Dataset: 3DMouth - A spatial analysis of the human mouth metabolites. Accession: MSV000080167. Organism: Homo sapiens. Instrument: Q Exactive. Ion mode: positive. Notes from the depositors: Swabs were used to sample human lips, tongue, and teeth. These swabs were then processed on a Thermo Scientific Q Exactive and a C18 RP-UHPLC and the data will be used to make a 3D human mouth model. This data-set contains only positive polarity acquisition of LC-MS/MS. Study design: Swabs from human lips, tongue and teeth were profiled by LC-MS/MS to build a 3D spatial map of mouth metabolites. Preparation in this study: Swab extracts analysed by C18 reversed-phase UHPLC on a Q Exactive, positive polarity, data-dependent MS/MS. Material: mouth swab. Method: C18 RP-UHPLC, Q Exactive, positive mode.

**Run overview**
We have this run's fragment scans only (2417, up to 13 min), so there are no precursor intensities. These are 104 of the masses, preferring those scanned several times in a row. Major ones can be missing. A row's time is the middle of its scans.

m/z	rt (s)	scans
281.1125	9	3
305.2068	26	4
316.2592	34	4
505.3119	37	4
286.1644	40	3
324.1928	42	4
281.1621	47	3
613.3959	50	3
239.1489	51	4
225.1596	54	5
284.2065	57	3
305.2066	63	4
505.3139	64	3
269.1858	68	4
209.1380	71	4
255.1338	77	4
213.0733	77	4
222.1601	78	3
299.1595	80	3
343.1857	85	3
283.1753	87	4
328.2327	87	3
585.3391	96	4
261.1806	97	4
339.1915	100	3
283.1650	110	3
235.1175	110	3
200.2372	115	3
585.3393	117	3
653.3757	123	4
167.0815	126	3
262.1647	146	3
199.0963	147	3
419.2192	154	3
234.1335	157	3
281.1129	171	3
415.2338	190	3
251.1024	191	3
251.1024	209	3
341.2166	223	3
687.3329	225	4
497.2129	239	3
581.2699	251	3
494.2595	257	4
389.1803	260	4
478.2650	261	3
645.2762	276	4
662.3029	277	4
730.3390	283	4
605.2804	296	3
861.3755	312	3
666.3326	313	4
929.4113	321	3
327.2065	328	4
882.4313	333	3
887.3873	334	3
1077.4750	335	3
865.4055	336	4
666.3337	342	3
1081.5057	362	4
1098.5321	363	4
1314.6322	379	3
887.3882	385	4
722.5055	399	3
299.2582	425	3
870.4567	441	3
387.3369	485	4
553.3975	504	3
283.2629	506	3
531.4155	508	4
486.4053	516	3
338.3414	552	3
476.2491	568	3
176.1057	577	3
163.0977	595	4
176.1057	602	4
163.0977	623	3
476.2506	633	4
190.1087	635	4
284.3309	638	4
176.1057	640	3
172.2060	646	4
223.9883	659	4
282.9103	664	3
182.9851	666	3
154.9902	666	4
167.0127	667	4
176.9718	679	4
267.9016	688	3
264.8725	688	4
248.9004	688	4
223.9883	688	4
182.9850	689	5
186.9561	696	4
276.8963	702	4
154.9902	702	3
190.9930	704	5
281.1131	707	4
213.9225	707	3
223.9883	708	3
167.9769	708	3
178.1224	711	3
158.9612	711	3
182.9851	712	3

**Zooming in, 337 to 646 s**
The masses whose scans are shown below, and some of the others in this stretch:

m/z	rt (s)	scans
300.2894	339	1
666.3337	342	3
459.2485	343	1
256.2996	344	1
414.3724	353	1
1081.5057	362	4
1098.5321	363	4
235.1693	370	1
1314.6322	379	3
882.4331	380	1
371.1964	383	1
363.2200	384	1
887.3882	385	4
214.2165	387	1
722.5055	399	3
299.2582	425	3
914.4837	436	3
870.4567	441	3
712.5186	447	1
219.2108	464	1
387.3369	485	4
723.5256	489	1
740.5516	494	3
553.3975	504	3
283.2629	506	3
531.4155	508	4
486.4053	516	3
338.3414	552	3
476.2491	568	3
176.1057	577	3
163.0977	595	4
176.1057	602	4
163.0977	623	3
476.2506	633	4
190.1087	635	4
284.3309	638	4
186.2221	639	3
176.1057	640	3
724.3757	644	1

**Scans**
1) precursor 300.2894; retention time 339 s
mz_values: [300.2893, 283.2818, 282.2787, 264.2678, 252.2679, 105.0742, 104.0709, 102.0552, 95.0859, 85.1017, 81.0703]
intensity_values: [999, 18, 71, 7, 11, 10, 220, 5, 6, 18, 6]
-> C18H38NO2+; most likely C18H37NO2 as [M+H]+. No structure assigned.
Annotated peaks:
- 300.2893: C18H38NO2+ precursor
- 282.2787: C18H36NO+
- 252.2679: C17H34N+
- 104.0709: C4H10NO2+
- 85.1017: C6H13+

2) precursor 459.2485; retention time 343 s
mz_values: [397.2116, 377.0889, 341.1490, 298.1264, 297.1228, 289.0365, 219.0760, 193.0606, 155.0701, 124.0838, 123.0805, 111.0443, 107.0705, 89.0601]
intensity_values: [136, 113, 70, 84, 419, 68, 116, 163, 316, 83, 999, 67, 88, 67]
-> C25H35N2O6+; most likely C25H34N2O6 as [M+H]+. No structure assigned.
Annotated peaks:
- 397.2116: C23H29N2O4+
- 341.1490: C19H21N2O4+
- 297.1228: C17H17N2O3+
- 219.0760: C11H11N2O3+
- 193.0606: C9H9N2O3+
- 123.0805: C8H11O+
- 111.0443: C6H7O2+
- 107.0705: C4H11O3+

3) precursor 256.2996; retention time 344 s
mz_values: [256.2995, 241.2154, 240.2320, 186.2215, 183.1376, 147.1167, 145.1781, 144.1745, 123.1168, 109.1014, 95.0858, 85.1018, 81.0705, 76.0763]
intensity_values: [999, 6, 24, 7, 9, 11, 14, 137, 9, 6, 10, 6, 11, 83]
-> The ion is C17H38N+. Likely class: Organonitrogen compounds.
Annotated peaks:
- 256.2995: C17H38N+ precursor
- 186.2215: C12H28N+
- 144.1745: C9H22N+
- 85.1018: C6H13+

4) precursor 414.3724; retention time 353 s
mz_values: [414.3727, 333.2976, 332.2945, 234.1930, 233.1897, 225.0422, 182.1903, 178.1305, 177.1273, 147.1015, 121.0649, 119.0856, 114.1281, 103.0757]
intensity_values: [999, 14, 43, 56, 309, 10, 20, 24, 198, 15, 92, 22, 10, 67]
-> C28H48NO+; most likely C28H47NO as [M+H]+. No structure assigned. Likely class: Benzene and substituted derivatives.
Candidates for C28H47NO [M+H]+, with the chance of each:
- CC(C)(C)c1cc(CCN(C2CCCCC2)C2CCCCC2)cc(C(C)(C)C)c1O (in silico): 0.20
- not listed: 0.80
Annotated peaks:
- 414.3727: C28H48NO+ precursor
- 332.2945: C22H38NO+
- 233.1897: C16H25O+
- 182.1903: C12H24N+
- 177.1273: C12H17O+
- 121.0649: C8H9O+
- 119.0856: C9H11+

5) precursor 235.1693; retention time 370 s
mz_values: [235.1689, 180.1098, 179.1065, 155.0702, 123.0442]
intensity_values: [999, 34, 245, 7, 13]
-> Best structure, with high confidence: 3,5-Ditert-butyl-4-hydroxybenzaldehyde, CC(C)(C)c1cc(C=O)cc(C(C)(C)C)c1O (C15H22O2, [M+H]+).
Candidates for C15H22O2 [M+H]+, with the chance of each:
- 3,5-Ditert-butyl-4-hydroxybenzaldehyde, CC(C)(C)c1cc(C=O)cc(C(C)(C)C)c1O: 0.91
- 3,5-Di-tert-butylsalicylaldehyde, CC(C)(C)c1cc(C=O)c(O)c(C(C)(C)C)c1: 0.05
- not listed: 0.04
Annotated peaks:
- 235.1689: C15H23O2+ precursor
- 179.1065: C11H15O2+ from *c1cc(C=O)cc(C(C)(C)C)c1O
- 123.0442: C7H7O2+

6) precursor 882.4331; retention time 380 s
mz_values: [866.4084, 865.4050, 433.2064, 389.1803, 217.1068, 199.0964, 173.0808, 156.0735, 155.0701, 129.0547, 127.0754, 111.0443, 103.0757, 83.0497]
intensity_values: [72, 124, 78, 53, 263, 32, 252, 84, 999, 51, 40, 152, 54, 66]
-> C40H68NO20+; most likely C40H64O20 as [M+NH4]+. No structure assigned.
Annotated peaks:
- 866.4084: C39H64NO20+
- 865.4050: C40H65O20+
- 433.2064: C20H33O10+
- 389.1803: C18H29O9+
- 217.1068: C10H17O5+
- 173.0808: C8H13O4+
- 129.0547: C6H9O3+
- 127.0754: C7H11O2+
- 111.0443: C6H7O2+
- 103.0757: C5H11O2+
- 83.0497: C5H7O+

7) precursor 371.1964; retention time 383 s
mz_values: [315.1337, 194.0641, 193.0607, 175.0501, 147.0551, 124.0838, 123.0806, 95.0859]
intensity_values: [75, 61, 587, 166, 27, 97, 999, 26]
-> C21H27N2O4+; most likely C21H26N2O4 as [M+H]+. No structure assigned. Likely class: Benzene and substituted derivatives.
Annotated peaks:
- 315.1337: C17H19N2O4+
- 193.0607: C9H9N2O3+
- 175.0501: C9H7N2O2+
- 123.0806: C8H11O+

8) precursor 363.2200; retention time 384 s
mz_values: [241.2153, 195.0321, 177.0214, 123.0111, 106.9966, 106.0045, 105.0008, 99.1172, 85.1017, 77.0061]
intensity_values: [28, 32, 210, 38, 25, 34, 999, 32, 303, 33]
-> C18H35O5S+; most likely C18H34O5S as [M+H]+. No structure assigned. Likely class: Carboxylic acids and derivatives.
Candidates for C18H34O5S [M+H]+, with the chance of each:
- CCCCCCCCCCCCOC(=O)CCS(=O)CCC(=O)O (in silico): 0.12
- not listed: 0.88
Annotated peaks:
- 177.0214: C6H9O4S+
- 105.0008: C3H5O2S+
- 85.1017: C6H13+

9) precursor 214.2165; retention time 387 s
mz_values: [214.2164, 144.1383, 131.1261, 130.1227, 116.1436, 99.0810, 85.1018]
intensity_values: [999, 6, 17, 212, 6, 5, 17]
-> C13H28NO+; most likely C13H27NO as [M+H]+. No structure assigned.
Annotated peaks:
- 214.2164: C13H28NO+ precursor
- 130.1227: C7H16NO+
- 85.1018: C6H13+

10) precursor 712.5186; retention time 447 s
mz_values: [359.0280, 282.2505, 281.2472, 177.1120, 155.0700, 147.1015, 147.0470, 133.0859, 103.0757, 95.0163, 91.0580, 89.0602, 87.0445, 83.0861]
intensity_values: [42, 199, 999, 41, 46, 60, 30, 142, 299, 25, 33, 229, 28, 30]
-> C36H74NO12+; most likely C36H70O12 as [M+NH4]+. No structure assigned. Likely class: Fatty Acyls. This scan alone may not settle the call.
Annotated peaks:
- 281.2472: C18H33O2+
- 177.1120: C8H17O4+
- 147.1015: C7H15O3+
- 133.0859: C6H13O3+
- 103.0757: C5H11O2+
- 89.0602: C4H9O2+

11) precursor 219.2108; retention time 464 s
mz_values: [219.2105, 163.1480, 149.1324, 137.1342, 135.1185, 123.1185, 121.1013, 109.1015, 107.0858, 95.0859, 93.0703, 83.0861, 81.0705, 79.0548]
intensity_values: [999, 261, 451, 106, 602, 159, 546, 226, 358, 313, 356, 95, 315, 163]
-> The ion is C16H27+.
Annotated peaks:
- 219.2105: C16H27+ precursor
- 163.1480: C12H19+
- 149.1324: C11H17+
- 121.1013: C9H13+
- 109.1015: C8H13+
- 107.0858: C8H11+
- 95.0859: C7H11+
- 93.0703: C7H9+
- 83.0861: C6H11+
- 81.0705: C6H9+
- 79.0548: C6H7+

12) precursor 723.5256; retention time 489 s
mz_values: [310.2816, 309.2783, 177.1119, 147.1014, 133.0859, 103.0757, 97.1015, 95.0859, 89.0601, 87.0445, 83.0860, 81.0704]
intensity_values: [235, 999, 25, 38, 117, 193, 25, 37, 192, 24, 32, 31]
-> The ion is C38H75O12+.
Annotated peaks:
- 309.2783: C20H37O2+
- 133.0859: C6H13O3+
- 103.0757: C5H11O2+
- 89.0601: C4H9O2+

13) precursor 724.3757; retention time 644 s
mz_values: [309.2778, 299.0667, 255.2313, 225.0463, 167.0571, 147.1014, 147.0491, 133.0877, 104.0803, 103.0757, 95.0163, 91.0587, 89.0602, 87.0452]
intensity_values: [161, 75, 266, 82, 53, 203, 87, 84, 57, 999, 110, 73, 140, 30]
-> Level 4: C41H50FN7O2S | [M+H]+.
Annotated peaks:
- 167.0571: C6H7N4O2+
- 103.0757: C5H11O2+
- 95.0163: C2H7O2S+
- 91.0587: C4H11S+

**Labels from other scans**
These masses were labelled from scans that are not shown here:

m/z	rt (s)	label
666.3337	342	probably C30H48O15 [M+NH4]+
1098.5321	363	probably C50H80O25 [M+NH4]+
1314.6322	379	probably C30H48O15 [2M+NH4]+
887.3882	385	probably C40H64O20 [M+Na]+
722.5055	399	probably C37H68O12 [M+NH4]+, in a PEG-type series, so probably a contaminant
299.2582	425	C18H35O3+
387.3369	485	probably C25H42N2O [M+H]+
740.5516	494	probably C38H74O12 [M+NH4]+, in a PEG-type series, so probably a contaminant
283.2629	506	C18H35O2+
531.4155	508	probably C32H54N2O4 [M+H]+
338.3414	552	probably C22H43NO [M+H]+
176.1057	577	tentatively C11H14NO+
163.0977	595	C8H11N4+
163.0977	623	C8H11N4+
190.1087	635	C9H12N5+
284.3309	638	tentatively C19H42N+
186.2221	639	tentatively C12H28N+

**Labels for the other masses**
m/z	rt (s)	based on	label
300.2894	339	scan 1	probably C18H37NO2 [M+H]+
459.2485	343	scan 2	probably C25H34N2O6 [M+H]+
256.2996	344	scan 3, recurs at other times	C17H38N+ (perhaps background, or a peak's tail)
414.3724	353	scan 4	probably C28H47NO [M+H]+
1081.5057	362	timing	probably [M+H]+ of the molecule that gives 1098.5321 (C50H80O25)
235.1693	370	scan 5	3,5-Ditert-butyl-4-hydroxybenzaldehyde, C15H22O2 [M+H]+, usually a lab contaminant
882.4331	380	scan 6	probably C40H64O20 [M+NH4]+
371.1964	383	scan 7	probably C21H26N2O4 [M+H]+
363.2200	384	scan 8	probably C18H34O5S [M+H]+
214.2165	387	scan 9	probably C13H27NO [M+H]+
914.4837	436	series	likely a PEG-type polymer or detergent, one of a series with steps of C2H4O
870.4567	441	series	likely a PEG-type polymer or detergent, one of a series with steps of C2H4O
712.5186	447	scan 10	probably C36H70O12 [M+NH4]+
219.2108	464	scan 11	C16H27+
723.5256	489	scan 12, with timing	probably [M+H]+ of the molecule that gives 740.5516 (C38H74O12), in a PEG-type series, so probably a contaminant
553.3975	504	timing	probably [M+Na]+ of the molecule that gives 531.4155 (C32H54N2O4)
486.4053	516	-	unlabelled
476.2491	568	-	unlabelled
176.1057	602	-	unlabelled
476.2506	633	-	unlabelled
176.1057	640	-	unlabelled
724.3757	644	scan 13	probably C41H50FN7O2S [M+H]+

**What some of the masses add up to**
- At 363 s, 2 masses probably come from one molecule, C50H80O25: 1098.5321 [M+NH4]+ and 1081.5057 [M+H]+.
- At 494 s, 2 masses probably come from one molecule, C38H74O12, in a PEG-type series, so probably a contaminant: 740.5516 [M+NH4]+ and 723.5256 [M+H]+.
- At 508 s, 2 masses probably come from one molecule, C32H54N2O4: 531.4155 [M+H]+ and 553.3975 [M+Na]+.